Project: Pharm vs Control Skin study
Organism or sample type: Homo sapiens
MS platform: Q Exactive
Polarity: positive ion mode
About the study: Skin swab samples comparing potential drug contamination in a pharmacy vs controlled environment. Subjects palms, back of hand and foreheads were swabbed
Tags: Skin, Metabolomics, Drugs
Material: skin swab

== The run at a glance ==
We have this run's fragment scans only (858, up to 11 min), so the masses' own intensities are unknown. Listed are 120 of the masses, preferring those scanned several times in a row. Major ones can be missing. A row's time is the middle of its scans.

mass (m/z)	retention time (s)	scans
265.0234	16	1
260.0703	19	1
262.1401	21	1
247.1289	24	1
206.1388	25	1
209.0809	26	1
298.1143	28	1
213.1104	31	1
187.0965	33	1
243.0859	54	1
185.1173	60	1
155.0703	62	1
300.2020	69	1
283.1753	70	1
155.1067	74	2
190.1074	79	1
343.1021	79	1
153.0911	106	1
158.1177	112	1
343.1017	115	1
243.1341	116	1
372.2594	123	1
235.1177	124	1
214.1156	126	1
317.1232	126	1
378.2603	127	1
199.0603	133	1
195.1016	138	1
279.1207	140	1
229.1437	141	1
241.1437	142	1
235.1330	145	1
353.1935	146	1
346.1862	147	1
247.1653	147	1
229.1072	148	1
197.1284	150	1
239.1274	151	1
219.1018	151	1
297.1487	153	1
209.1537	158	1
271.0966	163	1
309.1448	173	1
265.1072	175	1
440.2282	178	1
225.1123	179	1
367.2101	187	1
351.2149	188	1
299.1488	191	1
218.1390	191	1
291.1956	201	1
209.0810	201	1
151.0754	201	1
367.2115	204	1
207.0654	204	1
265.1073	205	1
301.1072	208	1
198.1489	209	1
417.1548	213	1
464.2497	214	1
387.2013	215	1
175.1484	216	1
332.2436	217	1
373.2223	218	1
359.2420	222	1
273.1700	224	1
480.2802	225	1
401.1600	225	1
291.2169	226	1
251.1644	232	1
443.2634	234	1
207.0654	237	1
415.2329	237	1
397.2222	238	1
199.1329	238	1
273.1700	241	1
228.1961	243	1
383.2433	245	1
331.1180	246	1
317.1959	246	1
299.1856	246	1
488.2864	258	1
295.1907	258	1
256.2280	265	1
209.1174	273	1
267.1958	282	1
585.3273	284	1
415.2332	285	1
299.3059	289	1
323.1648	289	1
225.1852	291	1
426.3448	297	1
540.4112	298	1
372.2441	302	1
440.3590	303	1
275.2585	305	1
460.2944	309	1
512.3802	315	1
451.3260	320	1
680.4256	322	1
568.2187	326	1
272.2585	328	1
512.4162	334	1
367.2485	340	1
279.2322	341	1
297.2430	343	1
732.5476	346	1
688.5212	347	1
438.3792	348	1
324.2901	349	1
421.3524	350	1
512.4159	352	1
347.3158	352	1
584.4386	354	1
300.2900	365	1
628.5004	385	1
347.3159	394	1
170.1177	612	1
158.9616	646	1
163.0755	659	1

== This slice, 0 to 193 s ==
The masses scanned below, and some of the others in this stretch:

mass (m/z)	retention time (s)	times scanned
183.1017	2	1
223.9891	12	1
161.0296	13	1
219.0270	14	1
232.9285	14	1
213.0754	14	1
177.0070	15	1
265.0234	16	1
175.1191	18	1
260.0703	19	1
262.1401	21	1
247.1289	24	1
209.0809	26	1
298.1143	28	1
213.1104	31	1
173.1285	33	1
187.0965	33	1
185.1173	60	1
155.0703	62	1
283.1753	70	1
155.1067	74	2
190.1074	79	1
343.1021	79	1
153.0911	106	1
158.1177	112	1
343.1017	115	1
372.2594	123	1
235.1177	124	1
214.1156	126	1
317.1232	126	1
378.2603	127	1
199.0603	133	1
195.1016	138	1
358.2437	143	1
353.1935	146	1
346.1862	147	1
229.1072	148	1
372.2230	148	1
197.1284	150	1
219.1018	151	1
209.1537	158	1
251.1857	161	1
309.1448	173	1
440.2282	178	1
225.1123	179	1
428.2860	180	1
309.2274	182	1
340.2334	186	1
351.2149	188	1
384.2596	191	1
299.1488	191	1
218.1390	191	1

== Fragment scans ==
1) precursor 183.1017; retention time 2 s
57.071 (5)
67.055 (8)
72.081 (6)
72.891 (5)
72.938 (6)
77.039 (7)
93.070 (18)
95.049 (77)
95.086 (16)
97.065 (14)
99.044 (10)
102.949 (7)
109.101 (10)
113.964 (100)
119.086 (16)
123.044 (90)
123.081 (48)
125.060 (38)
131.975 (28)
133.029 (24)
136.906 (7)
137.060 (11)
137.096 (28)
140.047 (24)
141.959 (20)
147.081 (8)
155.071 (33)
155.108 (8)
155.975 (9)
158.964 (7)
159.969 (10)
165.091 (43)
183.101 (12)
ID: C10H15O3+; most likely C10H14O3 as [M+H]+. No structure assigned.
Peak formulas, by exact mass:
- 57.071: C4H9+
- 67.055: C5H7+
- 77.039: C6H5+
- 93.070: C7H9+
- 95.049: C6H7O+
- 95.086: C7H11+
- 97.065: C6H9O+
- 99.044: C5H7O2+
- 109.101: C8H13+
- 119.086: C9H11+
- 123.044: C7H7O2+
- 123.081: C8H11O+
- 125.060: C7H9O2+
- 137.060: C8H9O2+
- 137.096: C9H13O+
- 140.047: C7H8O3+•
- 147.081: C10H11O+
- 155.071: C8H11O3+
- 155.108: C9H15O2+
- 165.091: C10H13O2+
- 183.101: C10H15O3+ precursor

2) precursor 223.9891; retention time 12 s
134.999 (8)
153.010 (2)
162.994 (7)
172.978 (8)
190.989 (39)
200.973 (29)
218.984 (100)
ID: Likely metal adduct ion.

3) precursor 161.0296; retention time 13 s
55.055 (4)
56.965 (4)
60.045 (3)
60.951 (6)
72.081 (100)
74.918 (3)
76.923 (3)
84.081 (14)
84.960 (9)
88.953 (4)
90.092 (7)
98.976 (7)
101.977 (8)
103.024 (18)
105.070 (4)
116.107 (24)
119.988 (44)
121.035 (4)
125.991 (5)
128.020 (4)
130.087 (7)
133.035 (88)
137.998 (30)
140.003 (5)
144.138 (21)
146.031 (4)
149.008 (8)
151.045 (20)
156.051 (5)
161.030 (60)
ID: Probably not a sample metabolite as such: magnesium adduct ion, MgC4H9O5+. A better scan would help confirm this.

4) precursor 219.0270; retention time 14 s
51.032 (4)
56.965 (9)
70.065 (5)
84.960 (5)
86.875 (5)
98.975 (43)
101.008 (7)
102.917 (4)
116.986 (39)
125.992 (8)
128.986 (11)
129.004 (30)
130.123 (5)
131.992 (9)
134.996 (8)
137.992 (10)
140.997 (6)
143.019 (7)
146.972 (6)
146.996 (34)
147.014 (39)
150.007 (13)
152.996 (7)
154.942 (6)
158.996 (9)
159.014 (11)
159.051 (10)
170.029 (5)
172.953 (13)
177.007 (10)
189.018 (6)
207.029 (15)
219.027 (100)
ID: Low-mass fragments fit 70.065 C4H8N+.

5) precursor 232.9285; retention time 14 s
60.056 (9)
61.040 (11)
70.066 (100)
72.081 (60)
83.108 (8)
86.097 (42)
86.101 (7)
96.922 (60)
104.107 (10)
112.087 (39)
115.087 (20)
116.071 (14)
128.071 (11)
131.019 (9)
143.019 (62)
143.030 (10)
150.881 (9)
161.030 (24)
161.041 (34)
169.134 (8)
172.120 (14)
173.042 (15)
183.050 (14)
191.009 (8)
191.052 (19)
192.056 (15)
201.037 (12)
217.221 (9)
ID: Likely inorganic or metal-containing ion. A better scan would help confirm this.

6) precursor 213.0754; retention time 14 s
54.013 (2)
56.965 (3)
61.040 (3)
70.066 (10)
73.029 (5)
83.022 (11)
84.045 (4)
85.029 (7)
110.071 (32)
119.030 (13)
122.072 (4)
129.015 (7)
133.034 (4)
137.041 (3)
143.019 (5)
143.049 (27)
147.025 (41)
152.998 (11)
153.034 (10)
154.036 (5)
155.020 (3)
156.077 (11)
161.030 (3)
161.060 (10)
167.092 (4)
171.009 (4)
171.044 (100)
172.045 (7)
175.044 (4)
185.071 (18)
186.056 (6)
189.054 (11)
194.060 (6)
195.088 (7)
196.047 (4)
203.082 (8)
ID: Low-mass fragments fit 156.077 C6H10N3O2+, 110.071 C5H8N3+, 85.029 C4H5O2+, 70.066 C4H8N+. Often a marker: 110.071 (histidine immonium); isomers are possible.

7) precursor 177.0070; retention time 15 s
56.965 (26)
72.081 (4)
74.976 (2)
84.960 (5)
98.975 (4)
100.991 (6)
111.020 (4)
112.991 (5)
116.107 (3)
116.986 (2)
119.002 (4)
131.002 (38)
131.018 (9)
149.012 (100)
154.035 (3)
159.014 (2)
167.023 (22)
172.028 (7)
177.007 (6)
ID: Probably not a sample metabolite as such: calcium adduct ion, CaC4H9O5+.

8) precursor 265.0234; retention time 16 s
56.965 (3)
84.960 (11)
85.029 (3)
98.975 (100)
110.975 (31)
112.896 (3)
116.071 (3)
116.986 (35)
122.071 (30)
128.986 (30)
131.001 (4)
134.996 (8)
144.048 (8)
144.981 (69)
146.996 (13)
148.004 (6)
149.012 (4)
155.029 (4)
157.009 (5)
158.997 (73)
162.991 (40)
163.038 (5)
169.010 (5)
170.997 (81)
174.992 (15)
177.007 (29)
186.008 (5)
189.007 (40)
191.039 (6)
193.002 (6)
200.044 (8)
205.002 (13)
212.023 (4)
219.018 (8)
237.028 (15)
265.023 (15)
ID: Probably not a sample metabolite as such: calcium adduct ion, CaC7H13O8+.

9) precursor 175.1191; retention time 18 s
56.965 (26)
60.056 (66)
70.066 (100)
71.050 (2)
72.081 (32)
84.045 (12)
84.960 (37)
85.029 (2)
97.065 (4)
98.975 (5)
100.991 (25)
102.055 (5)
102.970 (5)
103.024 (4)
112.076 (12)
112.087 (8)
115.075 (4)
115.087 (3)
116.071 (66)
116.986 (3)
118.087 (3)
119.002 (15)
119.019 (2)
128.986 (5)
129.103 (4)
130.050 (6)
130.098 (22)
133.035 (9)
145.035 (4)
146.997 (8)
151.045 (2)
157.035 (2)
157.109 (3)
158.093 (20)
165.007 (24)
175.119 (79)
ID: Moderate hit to Arginine, N=C(N)NCCCC(N)C(=O)O; C6H14N4O2 as [M+H]+. The formula is firmer than the structure. Compound class: Organic acids and derivatives > Carboxylic acids and derivatives.
Peak formulas, by exact mass:
- 70.066: C4H8N+
- 72.081: C4H10N+
- 112.087: C5H10N3+
- 115.087: C5H11N2O+
- 116.071: C5H10NO2+
- 130.098: C5H12N3O+
- 157.109: C6H13N4O+
- 158.093: C6H12N3O2+
- 175.119: C6H15N4O2+ precursor

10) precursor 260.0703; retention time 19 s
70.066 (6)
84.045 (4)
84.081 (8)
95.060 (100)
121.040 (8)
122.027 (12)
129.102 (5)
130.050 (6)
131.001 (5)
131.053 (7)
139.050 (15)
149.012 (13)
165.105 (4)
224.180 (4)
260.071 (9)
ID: Best ion formula, uncertain: C9H14N3O4S+.
Structure candidates for C9H13N3O4S [M+H]+, most likely first:
- NC(CSC(CC(=O)O)c1c[nH]cn1)C(=O)O 0.49
- something else 0.51
Peak formulas, by exact mass:
- 70.066: C4H8N+
- 84.045: C4H6NO+
- 84.081: C5H10N+
- 95.060: C5H7N2+
- 121.040: C6H5N2O+
- 122.027: C3H8NO2S+
- 129.102: C6H13N2O+
- 130.050: C5H8NO3+
- 131.053: C6H11OS+
- 139.050: C6H7N2O2+
- 260.071: C9H14N3O4S+ precursor

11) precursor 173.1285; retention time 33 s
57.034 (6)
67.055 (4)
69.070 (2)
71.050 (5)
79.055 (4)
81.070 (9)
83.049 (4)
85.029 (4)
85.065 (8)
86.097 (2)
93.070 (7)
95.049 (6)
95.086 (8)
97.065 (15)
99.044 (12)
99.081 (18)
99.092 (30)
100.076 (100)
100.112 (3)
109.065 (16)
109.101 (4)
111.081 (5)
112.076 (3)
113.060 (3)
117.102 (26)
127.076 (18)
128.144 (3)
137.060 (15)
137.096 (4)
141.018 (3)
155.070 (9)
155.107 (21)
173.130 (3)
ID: C8H17N2O2+; most likely C8H16N2O2 as [M+H]+. No structure assigned. Class: Carboxylic acids and derivatives.
Structure candidates for C8H16N2O2 [M+H]+, most likely first:
- N-[2-(propanoylamino)ethyl]propanamide, CCC(=O)NCCNC(=O)CC 0.08
- CCC(=O)NCCCCNC=O (in silico) 0.07
- something else 0.85
Peak formulas, by exact mass:
- 57.034: C3H5O+
- 71.050: C4H7O+
- 79.055: C6H7+
- 81.070: C6H9+
- 83.049: C5H7O+
- 85.065: C5H9O+
- 93.070: C7H9+
- 95.049: C6H7O+
- 95.086: C7H11+
- 97.065: C6H9O+
- 99.044: C5H7O2+
- 99.081: C6H11O+
- 99.092: C5H11N2+
- 100.076: C5H10NO+
- 109.065: C7H9O+
- 111.081: C7H11O+
- 117.102: C5H13N2O+
- 127.076: C7H11O2+
- 173.130: C8H17N2O2+ precursor

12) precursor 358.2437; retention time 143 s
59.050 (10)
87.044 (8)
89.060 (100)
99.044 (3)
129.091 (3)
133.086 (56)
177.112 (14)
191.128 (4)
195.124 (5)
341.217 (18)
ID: C15H36NO8+; most likely C15H32O8 as [M+NH4]+. No structure assigned. Class: Organooxygen compounds.
Peak formulas, by exact mass:
- 59.050: C3H7O+
- 87.044: C4H7O2+
- 89.060: C4H9O2+
- 133.086: C6H13O3+
- 177.112: C8H17O4+
- 191.128: C9H19O4+
- 195.124: C8H19O5+
- 341.217: C15H33O8+

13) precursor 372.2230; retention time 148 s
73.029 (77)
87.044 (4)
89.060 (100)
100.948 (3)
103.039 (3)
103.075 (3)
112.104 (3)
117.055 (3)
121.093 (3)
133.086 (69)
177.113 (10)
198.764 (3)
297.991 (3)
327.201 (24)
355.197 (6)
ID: C15H34NO9+; most likely C15H30O9 as [M+NH4]+. No structure assigned. Class: Carboxylic acids and derivatives.
Structure candidates for C15H30O9 [M+NH4]+, most likely first:
- O=COCCOCCOCCOCCOCCOCCOCCO (in silico) 0.22
- O=C(O)CCOCCOCCOCCOCCOCCOCCO 0.05
- something else 0.73
Peak formulas, by exact mass:
- 73.029: C3H5O2+
- 89.060: C4H9O2+
- 133.086: C6H13O3+
- 177.113: C8H17O4+
- 327.201: C14H31O8+
- 355.197: C15H31O9+

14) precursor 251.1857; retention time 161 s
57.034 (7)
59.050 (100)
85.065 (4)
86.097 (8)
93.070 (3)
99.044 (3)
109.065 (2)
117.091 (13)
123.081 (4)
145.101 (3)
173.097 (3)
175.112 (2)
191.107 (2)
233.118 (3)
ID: C12H27O5+; most likely C12H26O5 as [M+H]+. No structure assigned. Class: Organooxygen compounds.
Structure candidates for C12H26O5 [M+H]+, most likely first:
- Tetrapropylene glycol, CC(O)COC(C)COC(C)COC(C)CO 0.48
- CC(O)COCC(C)OC(C)COCC(C)O 0.05
- 1-[2-[2-(2-hydroxypropoxy)propoxy]propoxy]propan-2-ol, CC(O)COCC(C)OCC(C)OCC(C)O 0.04
- CC(O)COC(C)COCC(C)OCC(C)O 0.04
- something else 0.39
Peak formulas, by exact mass:
- 57.034: C3H5O+
- 59.050: C3H7O+
- 117.091: C6H13O2+

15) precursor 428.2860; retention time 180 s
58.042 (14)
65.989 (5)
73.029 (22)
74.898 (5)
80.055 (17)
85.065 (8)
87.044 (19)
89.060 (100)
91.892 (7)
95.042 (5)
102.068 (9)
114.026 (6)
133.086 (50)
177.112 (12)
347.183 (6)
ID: C19H42NO9+; most likely C19H38O9 as [M+NH4]+. No structure assigned.
Structure candidates for C19H38O9 [M+NH4]+, most likely first:
- C=CCOCCOCCOCCOCCOCCOCCOCCOCCO 0.33
- CC(C)(C)OC(=O)CCOCCOCCOCCOCCOCCOCCO 0.14
- C=C(C)OCCOCCOCCOCCOCCOCCOCCOCCO 0.08
- OCCOCCOCCOCCOCCOCCOCCOC1CCCCO1 0.04
- COC(=O)CCOCCOCCOCCOCCOCCOCCOC(C)C 0.03
- something else 0.38
Peak formulas, by exact mass:
- 73.029: C3H5O2+
- 85.065: C5H9O+
- 87.044: C4H7O2+
- 89.060: C4H9O2+
- 133.086: C6H13O3+
- 177.112: C8H17O4+

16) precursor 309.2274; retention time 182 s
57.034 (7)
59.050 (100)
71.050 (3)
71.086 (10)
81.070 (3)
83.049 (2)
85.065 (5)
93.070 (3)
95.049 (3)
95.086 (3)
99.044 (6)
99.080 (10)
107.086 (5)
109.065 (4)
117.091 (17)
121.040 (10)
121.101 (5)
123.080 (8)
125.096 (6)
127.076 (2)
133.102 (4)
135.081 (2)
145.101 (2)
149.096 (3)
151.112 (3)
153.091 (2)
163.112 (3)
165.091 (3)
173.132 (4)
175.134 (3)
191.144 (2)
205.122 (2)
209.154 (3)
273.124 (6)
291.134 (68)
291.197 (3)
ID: C15H33O6+; most likely C15H32O6 as [M+H]+. No structure assigned.
Peak formulas, by exact mass:
- 57.034: C3H5O+
- 59.050: C3H7O+
- 71.086: C5H11+
- 85.065: C5H9O+
- 99.044: C5H7O2+
- 99.080: C6H11O+
- 107.086: C8H11+
- 117.091: C6H13O2+
- 121.101: C9H13+
- 123.080: C8H11O+
- 125.096: C8H13O+

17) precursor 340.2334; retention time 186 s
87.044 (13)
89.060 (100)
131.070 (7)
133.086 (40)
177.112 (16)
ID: C15H34NO7+; most likely C15H30O7 as [M+NH4]+. No structure assigned.
Structure candidates for C15H30O7 [M+NH4]+, most likely first:
- C=C(C)OCCOCCOCCOCCOCCOCCO 0.17
- CC=COCCOCCOCCOCCOCCOCCO 0.09
- CC1(C)OCCOCCOCCOCCOCCOCCO1 (in silico) 0.05
- something else 0.69
Peak formulas, by exact mass:
- 87.044: C4H7O2+
- 89.060: C4H9O2+
- 131.070: C6H11O3+
- 133.086: C6H13O3+
- 177.112: C8H17O4+

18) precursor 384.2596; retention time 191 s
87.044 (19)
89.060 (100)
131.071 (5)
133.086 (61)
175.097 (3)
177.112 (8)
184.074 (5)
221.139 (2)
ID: C17H38NO8+; most likely C17H34O8 as [M+NH4]+. No structure assigned. Class: Organooxygen compounds.
Structure candidates for C17H34O8 [M+NH4]+, most likely first:
- C=C(C)OCCOCCOCCOCCOCCOCCOCCO 0.20
- CC1(C)OCCOCCOCCOCCOCCOCCOCCO1 (in silico) 0.15
- something else 0.65
Peak formulas, by exact mass:
- 87.044: C4H7O2+
- 89.060: C4H9O2+
- 131.071: C6H11O3+
- 133.086: C6H13O3+
- 177.112: C8H17O4+

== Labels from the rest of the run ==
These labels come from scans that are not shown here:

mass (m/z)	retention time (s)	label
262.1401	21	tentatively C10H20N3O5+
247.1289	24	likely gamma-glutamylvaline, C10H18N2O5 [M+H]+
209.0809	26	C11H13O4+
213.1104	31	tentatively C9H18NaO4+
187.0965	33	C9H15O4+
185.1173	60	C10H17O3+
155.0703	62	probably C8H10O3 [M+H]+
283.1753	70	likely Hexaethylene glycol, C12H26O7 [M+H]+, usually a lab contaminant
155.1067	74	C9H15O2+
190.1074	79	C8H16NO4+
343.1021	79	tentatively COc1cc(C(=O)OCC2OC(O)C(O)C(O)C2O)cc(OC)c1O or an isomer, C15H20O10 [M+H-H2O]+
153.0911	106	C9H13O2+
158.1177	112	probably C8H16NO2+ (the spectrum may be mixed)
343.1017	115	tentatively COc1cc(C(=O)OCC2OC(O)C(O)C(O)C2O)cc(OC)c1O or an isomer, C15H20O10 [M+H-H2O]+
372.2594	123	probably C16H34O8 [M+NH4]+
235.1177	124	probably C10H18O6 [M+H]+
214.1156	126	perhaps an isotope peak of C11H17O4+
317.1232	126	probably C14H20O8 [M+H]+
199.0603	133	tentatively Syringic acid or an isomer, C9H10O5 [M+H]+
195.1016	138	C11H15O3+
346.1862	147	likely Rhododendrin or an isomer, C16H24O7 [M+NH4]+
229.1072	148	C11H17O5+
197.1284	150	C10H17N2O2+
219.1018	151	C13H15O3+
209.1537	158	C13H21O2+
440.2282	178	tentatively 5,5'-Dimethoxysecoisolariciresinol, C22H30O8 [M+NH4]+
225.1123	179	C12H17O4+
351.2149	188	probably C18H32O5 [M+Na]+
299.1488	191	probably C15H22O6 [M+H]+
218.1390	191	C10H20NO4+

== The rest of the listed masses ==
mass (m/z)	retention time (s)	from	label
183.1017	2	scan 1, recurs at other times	probably C10H14O3 [M+H]+ (perhaps background, or a peak's tail)
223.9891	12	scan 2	probably a metal adduct ion
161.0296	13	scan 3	probably a magnesium adduct ion
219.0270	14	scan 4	unknown
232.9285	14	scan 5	probably an inorganic or metal-containing ion
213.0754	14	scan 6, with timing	probably [M+K]+ of the molecule that gives 175.1191 (tentatively Arginine or an isomer)
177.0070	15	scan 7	probably a calcium adduct ion
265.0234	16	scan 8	probably a calcium adduct ion
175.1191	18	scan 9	tentatively Arginine or an isomer, C6H14N4O2 [M+H]+
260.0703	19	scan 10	tentatively C9H14N3O4S+
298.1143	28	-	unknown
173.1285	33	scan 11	probably C8H16N2O2 [M+H]+
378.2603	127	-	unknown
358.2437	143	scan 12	probably C15H32O8 [M+NH4]+
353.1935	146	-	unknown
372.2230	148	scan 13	probably C15H30O9 [M+NH4]+
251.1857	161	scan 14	probably C12H26O5 [M+H]+
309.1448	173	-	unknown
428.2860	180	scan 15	probably C19H38O9 [M+NH4]+
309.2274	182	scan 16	probably C15H32O6 [M+H]+
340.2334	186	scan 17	probably C15H30O7 [M+NH4]+
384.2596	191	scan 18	probably C17H34O8 [M+NH4]+

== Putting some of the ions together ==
- At 18 s, 2 masses probably come from one molecule, tentatively Arginine or an isomer (C6H14N4O2): 175.1191 [M+H]+ and 213.0754 [M+K]+.